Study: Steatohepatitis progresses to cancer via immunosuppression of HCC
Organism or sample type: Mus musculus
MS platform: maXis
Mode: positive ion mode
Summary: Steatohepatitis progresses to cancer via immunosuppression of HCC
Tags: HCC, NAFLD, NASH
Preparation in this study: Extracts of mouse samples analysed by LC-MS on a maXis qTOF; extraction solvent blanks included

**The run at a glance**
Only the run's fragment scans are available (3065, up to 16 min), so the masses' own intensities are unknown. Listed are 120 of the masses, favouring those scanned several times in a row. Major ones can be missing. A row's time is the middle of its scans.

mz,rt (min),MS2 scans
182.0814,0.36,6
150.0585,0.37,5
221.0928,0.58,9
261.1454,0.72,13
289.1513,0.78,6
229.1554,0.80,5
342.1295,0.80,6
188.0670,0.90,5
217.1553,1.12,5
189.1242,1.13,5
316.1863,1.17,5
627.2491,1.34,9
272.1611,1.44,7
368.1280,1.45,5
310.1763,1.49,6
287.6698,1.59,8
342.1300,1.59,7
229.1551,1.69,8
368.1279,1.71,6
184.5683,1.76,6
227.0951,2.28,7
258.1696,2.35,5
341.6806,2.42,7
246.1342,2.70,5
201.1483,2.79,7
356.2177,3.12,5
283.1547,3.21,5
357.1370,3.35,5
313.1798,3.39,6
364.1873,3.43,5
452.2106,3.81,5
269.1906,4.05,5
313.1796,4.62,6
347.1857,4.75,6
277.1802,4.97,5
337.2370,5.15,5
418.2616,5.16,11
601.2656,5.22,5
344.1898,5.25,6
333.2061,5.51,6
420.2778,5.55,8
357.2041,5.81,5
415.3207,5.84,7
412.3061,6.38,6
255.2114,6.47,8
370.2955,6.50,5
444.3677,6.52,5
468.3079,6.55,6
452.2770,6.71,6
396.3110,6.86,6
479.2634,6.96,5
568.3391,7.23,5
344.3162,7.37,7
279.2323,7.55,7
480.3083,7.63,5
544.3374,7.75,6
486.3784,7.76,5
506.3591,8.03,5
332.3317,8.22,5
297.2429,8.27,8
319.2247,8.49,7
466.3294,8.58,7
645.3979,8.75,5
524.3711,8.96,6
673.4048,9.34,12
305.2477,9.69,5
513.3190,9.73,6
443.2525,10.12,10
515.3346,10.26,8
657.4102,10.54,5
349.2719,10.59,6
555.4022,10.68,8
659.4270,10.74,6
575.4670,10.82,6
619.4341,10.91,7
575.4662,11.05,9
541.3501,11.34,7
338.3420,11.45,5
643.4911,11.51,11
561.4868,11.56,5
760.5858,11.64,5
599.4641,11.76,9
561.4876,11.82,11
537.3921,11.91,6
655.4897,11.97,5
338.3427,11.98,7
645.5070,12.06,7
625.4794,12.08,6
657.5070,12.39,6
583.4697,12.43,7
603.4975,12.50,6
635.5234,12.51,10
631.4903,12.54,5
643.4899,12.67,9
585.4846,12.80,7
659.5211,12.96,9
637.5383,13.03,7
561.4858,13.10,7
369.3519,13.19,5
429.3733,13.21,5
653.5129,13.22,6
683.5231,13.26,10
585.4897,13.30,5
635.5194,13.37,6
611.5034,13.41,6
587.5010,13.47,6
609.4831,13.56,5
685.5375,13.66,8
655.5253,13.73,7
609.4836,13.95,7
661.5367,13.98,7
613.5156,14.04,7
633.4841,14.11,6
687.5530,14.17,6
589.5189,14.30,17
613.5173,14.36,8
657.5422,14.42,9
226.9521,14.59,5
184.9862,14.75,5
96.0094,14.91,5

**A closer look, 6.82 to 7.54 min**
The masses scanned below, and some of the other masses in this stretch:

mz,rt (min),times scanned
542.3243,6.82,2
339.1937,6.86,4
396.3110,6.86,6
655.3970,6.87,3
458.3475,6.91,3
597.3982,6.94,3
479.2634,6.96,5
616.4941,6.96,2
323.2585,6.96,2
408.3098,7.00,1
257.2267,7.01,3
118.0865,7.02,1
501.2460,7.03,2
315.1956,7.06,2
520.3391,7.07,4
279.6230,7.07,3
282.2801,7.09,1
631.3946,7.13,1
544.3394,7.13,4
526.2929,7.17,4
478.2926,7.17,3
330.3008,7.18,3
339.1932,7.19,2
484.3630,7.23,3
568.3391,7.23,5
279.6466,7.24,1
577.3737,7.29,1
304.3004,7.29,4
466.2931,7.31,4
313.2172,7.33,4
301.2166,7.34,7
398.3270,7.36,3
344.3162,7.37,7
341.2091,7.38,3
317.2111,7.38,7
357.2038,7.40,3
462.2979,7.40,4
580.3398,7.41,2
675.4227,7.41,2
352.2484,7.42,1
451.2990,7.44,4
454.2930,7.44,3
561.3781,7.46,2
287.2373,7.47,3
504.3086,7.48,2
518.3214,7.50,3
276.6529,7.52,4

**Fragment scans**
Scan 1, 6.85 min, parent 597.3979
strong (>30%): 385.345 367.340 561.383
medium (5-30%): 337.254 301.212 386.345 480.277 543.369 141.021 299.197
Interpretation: The ion is C33H57O9+. A better scan would help confirm this.

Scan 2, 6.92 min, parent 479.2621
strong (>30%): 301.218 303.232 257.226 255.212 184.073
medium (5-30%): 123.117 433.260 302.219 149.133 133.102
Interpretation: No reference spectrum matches. Formula: undetermined. Neutral losses: C6H8O6 to 303.232. By mass alone: 149.133 C11H17+, 123.117 C9H15+.

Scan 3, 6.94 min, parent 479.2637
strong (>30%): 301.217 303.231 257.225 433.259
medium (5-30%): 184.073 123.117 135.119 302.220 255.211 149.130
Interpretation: Ion formula probably C26H39O8+.
Fragment ions: 123.117: C9H15+; 255.211: C19H27+; 257.225: C19H29+; 301.217: C20H29O2+; 303.231: C20H31O2+; 433.259: C25H37O6+ (loss of CH2O2)

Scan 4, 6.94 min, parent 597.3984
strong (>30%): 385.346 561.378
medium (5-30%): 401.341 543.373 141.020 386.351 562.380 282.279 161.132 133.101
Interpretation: Ion formula probably C33H57O9+. A better scan would help confirm this.
Fragment ions: 133.101: C10H13+; 161.132: C12H17+; 385.346: C27H45O+; 401.341: C27H45O2+; 561.378: C33H53O7+ (loss of 2 H2O)

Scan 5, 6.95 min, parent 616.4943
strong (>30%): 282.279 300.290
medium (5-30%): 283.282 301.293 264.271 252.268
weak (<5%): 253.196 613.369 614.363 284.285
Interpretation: C38H66NO5+; most likely C38H65NO5 as [M+H]+. No structure assigned.
Fragment ions: 252.268: C17H34N+; 253.196: C19H25+; 282.279: C18H36NO+; 300.290: C18H38NO2+

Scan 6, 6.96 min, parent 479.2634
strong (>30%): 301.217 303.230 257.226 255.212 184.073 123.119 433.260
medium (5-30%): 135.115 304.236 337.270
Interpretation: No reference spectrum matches. Formula: undetermined. Neutral losses: C6H8O6 to 303.230.

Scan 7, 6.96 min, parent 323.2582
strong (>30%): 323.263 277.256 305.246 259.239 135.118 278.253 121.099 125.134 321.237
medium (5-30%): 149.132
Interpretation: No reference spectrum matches. Formula: undetermined. By mass alone: 149.132 C11H17+.

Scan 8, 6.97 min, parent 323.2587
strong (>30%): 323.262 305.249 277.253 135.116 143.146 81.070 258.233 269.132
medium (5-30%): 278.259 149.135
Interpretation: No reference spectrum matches. Formula: undetermined. Neutral losses: H2O to 305.249, CH2O2 to 277.253. By mass alone: 135.116 C10H15+, 81.070 C6H9+.

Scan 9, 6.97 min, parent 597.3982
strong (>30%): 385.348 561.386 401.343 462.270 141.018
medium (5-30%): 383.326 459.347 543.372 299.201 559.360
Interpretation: Ion formula probably C33H57O9+.

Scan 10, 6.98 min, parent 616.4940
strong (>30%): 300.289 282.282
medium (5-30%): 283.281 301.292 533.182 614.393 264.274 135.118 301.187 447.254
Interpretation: The ion is C38H66NO5+.

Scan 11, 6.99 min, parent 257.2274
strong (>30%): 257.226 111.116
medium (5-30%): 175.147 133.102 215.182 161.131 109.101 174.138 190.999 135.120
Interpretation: Ion formula probably C19H29+. A better scan would help confirm this.

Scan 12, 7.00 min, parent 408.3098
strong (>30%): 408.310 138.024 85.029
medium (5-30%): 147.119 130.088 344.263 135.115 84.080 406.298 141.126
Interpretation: Ion formula probably C24H42NO4+. Much of the strong signal is not assigned to this ion.

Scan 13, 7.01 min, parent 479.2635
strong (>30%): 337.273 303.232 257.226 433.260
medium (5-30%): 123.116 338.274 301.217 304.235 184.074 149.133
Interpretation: Ion formula probably C26H39O8+.
Fragment ions: 149.133: C11H17+; 257.226: C19H29+; 301.217: C20H29O2+; 303.232: C20H31O2+; 433.260: C25H37O6+ (loss of CH2O2)

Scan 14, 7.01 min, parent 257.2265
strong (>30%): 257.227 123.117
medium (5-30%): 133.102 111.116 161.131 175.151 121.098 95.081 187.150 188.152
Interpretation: Ion formula probably C19H29+.

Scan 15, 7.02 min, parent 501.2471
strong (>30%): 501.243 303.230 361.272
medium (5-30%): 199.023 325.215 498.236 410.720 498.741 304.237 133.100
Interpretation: Ion formula probably C26H38NaO8+. A better scan would help confirm this.

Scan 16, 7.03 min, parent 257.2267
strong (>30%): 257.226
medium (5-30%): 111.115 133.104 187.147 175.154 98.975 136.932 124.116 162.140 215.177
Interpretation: Ion formula probably C19H29+.

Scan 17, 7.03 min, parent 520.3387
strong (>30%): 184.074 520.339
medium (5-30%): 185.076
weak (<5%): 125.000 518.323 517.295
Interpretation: C26H51NO7P+; most likely C26H50NO7P as [M+H]+. No structure assigned. Likely class: Glycerophospholipids.
Fragment ions: 125.000: C2H6O4P+; 184.074: C5H15NO4P+; 520.339: C26H51NO7P+ (precursor)

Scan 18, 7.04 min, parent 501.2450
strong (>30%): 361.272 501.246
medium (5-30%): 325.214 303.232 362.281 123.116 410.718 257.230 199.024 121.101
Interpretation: Ion formula probably C26H38NaO8+.

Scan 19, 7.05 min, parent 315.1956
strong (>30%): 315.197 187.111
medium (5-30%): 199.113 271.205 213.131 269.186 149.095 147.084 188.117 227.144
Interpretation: Tentative: 1,4a-dimethyl-9-oxo-7-propan-2-yl-3,4,10,10a-tetrahydro-2H-phenanthrene-1-carboxylic acid (C20H26O3, [M+H]+), CC(C)c1ccc2c(c1)C(=O)CC1C(C)(C(=O)O)CCCC21C, or a close isomer.
Fragment ions: 149.095: C10H13O+; 187.111: C13H15O+; 199.113: C14H15O+; 227.144: C16H19O+ (loss of C4H8O2); 271.205: C19H27O+ (loss of CO2); 315.197: C20H27O3+ (precursor)

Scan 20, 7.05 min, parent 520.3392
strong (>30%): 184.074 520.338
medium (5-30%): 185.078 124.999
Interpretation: C26H51NO7P+; most likely C26H50NO7P as [M+H]+. No structure assigned. Likely class: Glycerophospholipids.
Fragment ions: 124.999: C2H6O4P+; 184.074: C5H15NO4P+; 520.338: C26H51NO7P+ (precursor)

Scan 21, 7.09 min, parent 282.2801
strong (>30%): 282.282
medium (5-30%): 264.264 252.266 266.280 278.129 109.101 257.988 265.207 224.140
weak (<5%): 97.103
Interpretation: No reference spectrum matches. Formula: undetermined. By mass alone: 109.101 C8H13+.

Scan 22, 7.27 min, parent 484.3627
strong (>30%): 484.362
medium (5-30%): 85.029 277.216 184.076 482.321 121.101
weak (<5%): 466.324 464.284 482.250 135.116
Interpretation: Lipid: CAR 20:2;O2 (C27H49NO6, [M+H]+). The places of the oxygens and of any double bond are not determined.
Fragment ions: 85.029: C4H5O2+; 121.101: C9H13+; 135.116: C10H15+; 184.076: C12H10NO+; 277.216: C18H29O2+; 484.362: C27H50NO6+ (precursor)

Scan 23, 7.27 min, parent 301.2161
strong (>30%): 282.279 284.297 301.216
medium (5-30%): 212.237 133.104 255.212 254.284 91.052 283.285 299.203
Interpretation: Ion formula probably C20H29O2+. Much of the strong signal is not assigned to this ion.

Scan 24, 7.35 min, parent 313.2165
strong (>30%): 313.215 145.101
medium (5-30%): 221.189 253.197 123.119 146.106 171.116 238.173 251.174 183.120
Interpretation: The ion is C21H29O2+.

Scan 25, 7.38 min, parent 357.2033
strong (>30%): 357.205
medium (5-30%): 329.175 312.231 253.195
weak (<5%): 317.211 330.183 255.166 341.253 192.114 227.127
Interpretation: Ion formula probably C20H30NaO4+.

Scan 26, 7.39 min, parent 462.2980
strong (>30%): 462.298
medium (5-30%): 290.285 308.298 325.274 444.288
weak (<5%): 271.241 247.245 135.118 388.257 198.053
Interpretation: Ion formula probably C23H45NO6P+. Likely class: Glycerophospholipids.
Fragment ions: 198.053: C5H13NO5P+; 271.241: C20H31+; 290.285: C20H36N+; 325.274: C20H37O3+; 444.288: C23H43NO5P+ (loss of H2O)

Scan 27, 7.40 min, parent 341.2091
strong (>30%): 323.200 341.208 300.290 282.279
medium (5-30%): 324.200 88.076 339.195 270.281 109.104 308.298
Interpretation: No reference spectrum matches. Formula: undetermined. Neutral losses: H2O to 323.200. By mass alone: 88.076 C4H10NO+.

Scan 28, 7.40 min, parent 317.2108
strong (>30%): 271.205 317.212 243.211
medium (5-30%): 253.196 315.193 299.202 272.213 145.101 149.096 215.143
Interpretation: The ion is C20H29O3+.
Fragment ions: 145.101: C11H13+; 149.096: C10H13O+; 215.143: C15H19O+; 243.211: C18H27+ (loss of C2H2O3); 253.196: C19H25+ (loss of CH2O2 + H2O); 271.205: C19H27O+ (loss of CH2O2); 272.213: C19H28O+•; 299.202: C20H27O2+ (loss of H2O); 317.212: C20H29O3+ (precursor)

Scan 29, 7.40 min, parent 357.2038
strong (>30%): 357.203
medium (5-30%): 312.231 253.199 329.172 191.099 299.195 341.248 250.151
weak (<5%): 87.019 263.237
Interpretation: Ion formula probably C20H30NaO4+. This ion alone may not settle the call.

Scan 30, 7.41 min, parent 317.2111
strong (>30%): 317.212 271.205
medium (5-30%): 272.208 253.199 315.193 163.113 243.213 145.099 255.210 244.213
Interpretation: The ion is C20H29O3+.

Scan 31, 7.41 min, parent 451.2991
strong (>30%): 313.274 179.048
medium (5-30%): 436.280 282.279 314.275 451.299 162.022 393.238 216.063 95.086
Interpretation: Ion formula probably C25H43N2O3S+. A better scan would help confirm this.
Chance of each structure for C25H42N2O3S [M+H]+: S-[(2E,6E,10E)-geranylgeranyl]-cysteinylglycine, CC(C)=CCCC(C)=CCCC(C)=CCCC(C)=CCSCC(N)C(=O)NCC(=O)O (0.27); other (0.73)
Fragment ions: 95.086: C7H11+; 162.022: C5H8NO3S+; 282.279: C18H36NO+; 313.274: C19H37O3+; 451.299: C25H43N2O3S+ (precursor)

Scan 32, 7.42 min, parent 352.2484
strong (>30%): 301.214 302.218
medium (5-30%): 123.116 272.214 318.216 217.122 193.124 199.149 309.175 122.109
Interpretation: Ion formula probably C20H34NO4+.

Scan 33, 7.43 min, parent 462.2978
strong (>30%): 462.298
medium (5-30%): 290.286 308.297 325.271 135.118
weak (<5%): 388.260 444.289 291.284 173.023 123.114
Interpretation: A weak lead: LPE O-18:3, C23H44NO6P, [M+H]+.
Fragment ions: 290.286: C20H36N+; 308.297: C20H38NO+; 388.260: C20H39NO4P+ (loss of C3H6O2); 444.289: C23H43NO5P+ (loss of H2O); 462.298: C23H45NO6P+ (precursor)

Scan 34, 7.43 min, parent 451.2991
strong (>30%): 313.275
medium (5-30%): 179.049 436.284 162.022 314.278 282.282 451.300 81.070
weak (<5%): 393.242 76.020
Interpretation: Ion formula probably C25H43N2O3S+. A better scan would help confirm this.
Chance of each structure for C25H42N2O3S [M+H]+: S-[(2E,6E,10E)-geranylgeranyl]-cysteinylglycine, CC(C)=CCCC(C)=CCCC(C)=CCCC(C)=CCSCC(N)C(=O)NCC(=O)O (0.27); other (0.73)
Fragment ions: 81.070: C6H9+; 162.022: C5H8NO3S+; 313.275: C19H37O3+; 451.300: C25H43N2O3S+ (precursor)

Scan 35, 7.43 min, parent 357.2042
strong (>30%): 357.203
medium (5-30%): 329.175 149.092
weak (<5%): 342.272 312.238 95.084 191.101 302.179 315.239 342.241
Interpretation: Ion formula probably C20H30NaO4+. This ion alone may not settle the call.

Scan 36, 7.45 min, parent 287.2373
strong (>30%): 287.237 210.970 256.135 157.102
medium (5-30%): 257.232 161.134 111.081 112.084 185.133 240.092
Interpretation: Ion formula probably C20H31O+. Much of the strong signal is not assigned to this ion.

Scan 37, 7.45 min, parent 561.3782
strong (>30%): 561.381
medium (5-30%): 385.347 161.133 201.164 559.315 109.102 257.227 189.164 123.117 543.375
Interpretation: Ion formula probably C33H53O7+.

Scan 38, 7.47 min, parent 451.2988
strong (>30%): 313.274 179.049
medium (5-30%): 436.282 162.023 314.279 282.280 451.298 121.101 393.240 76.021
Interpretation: Ion formula probably C25H43N2O3S+. A better scan would help confirm this.
Chance of each structure for C25H42N2O3S [M+H]+: S-[(2E,6E,10E)-geranylgeranyl]-cysteinylglycine, CC(C)=CCCC(C)=CCCC(C)=CCCC(C)=CCSCC(N)C(=O)NCC(=O)O (0.27); other (0.73)
Fragment ions: 76.021: C2H6NS+; 121.101: C9H13+; 162.023: C5H8NO3S+; 282.280: C18H36NO+; 313.274: C19H37O3+; 451.298: C25H43N2O3S+ (precursor)

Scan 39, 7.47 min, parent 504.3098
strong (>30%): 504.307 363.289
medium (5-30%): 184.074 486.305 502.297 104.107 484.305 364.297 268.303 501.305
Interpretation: Ion formula probably C25H47NO7P+. Likely class: Glycerophospholipids.
Fragment ions: 104.107: C5H14NO+; 184.074: C5H15NO4P+; 363.289: C23H39O3+; 364.297: C19H43NO3P+; 504.307: C25H47NO7P+ (precursor)

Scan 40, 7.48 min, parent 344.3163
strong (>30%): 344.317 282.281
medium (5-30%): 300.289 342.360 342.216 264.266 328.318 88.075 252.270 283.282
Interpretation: Ion formula probably C20H42NO3+.
Chance of each structure for C20H41NO3 [M+H]+: N-[2-(2-hydroxyethoxy)ethyl]hexadecanamide, CCCCCCCCCCCCCCCC(=O)NCCOCCO (0.15); other (0.85)
Fragment ions: 88.075: C4H10NO+; 252.270: C17H34N+ (loss of C3H8O3); 282.281: C18H36NO+ (loss of C2H6O2); 300.289: C18H38NO2+ (loss of C2H4O); 344.317: C20H42NO3+ (precursor)

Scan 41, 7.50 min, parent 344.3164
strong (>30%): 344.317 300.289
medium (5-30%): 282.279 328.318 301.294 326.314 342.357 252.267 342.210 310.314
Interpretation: Ion formula probably C20H42NO3+.
Fragment ions: 252.267: C17H34N+ (loss of C3H8O3); 282.279: C18H36NO+ (loss of C2H6O2); 300.289: C18H38NO2+ (loss of C2H4O); 344.317: C20H42NO3+ (precursor)

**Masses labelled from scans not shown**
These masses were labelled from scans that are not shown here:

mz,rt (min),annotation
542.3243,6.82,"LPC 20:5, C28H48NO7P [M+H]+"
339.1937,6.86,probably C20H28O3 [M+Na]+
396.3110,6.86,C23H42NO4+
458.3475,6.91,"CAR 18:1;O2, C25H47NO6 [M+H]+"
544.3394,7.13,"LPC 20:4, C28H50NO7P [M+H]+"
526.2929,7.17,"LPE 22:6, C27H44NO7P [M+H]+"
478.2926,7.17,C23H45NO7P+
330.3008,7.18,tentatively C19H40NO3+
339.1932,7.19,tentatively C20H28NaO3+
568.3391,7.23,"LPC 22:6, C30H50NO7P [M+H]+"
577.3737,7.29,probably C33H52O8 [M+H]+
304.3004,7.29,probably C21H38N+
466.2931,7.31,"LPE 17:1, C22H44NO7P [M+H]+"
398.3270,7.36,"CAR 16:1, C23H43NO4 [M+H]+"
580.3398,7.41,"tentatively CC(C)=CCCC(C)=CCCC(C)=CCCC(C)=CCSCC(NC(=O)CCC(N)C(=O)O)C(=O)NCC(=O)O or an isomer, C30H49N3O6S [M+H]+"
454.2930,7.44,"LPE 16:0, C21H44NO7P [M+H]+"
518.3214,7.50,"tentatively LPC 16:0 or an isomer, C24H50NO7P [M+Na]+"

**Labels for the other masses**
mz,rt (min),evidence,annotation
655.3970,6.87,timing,probably [2M+Na]+ of the molecule that gives 339.1937 (C20H28O3)
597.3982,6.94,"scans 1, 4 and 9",probably C33H57O9+
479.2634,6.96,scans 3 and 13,tentatively C26H39O8+
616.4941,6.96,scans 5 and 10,probably C38H65NO5 [M+H]+
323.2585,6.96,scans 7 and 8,unknown
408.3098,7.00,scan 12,tentatively C24H42NO4+ (the spectrum may be mixed)
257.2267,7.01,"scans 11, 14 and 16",tentatively C19H29+
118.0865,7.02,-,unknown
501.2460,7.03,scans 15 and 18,tentatively C26H38NaO8+
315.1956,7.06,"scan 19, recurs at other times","tentatively 1,4a-dimethyl-9-oxo-7-propan-2-yl-3,4,10,10a-tetrahydro-2H-phenanthrene-1-carboxylic acid or an isomer, C20H26O3 [M+H]+ (perhaps background, or a peak's tail)"
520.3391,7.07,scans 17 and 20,probably C26H50NO7P [M+H]+
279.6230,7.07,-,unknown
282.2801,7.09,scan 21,unknown
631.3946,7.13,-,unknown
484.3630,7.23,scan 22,"CAR 20:2;O2, C27H49NO6 [M+H]+"
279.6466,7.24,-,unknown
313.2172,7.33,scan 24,probably C21H29O2+
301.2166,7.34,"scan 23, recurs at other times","tentatively C20H29O2+ (the spectrum may be mixed) (perhaps background, or a peak's tail)"
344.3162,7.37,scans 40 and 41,tentatively C20H42NO3+
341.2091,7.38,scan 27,unknown
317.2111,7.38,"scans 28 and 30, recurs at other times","C20H29O3+ (perhaps background, or a peak's tail)"
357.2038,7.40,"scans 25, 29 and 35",tentatively C20H30NaO4+
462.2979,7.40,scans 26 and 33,"tentatively LPE O-18:3, C23H44NO6P [M+H]+"
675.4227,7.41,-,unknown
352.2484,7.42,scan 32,tentatively C20H34NO4+
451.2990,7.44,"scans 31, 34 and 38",tentatively C25H43N2O3S+
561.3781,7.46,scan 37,tentatively C33H53O7+
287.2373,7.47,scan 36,tentatively C20H31O+ (the spectrum may be mixed)
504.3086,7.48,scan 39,tentatively C25H47NO7P+
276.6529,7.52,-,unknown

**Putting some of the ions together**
- At 6.86 min, 2 masses probably come from one molecule, C20H28O3: 339.1937 [M+Na]+ and 655.3970 [2M+Na]+.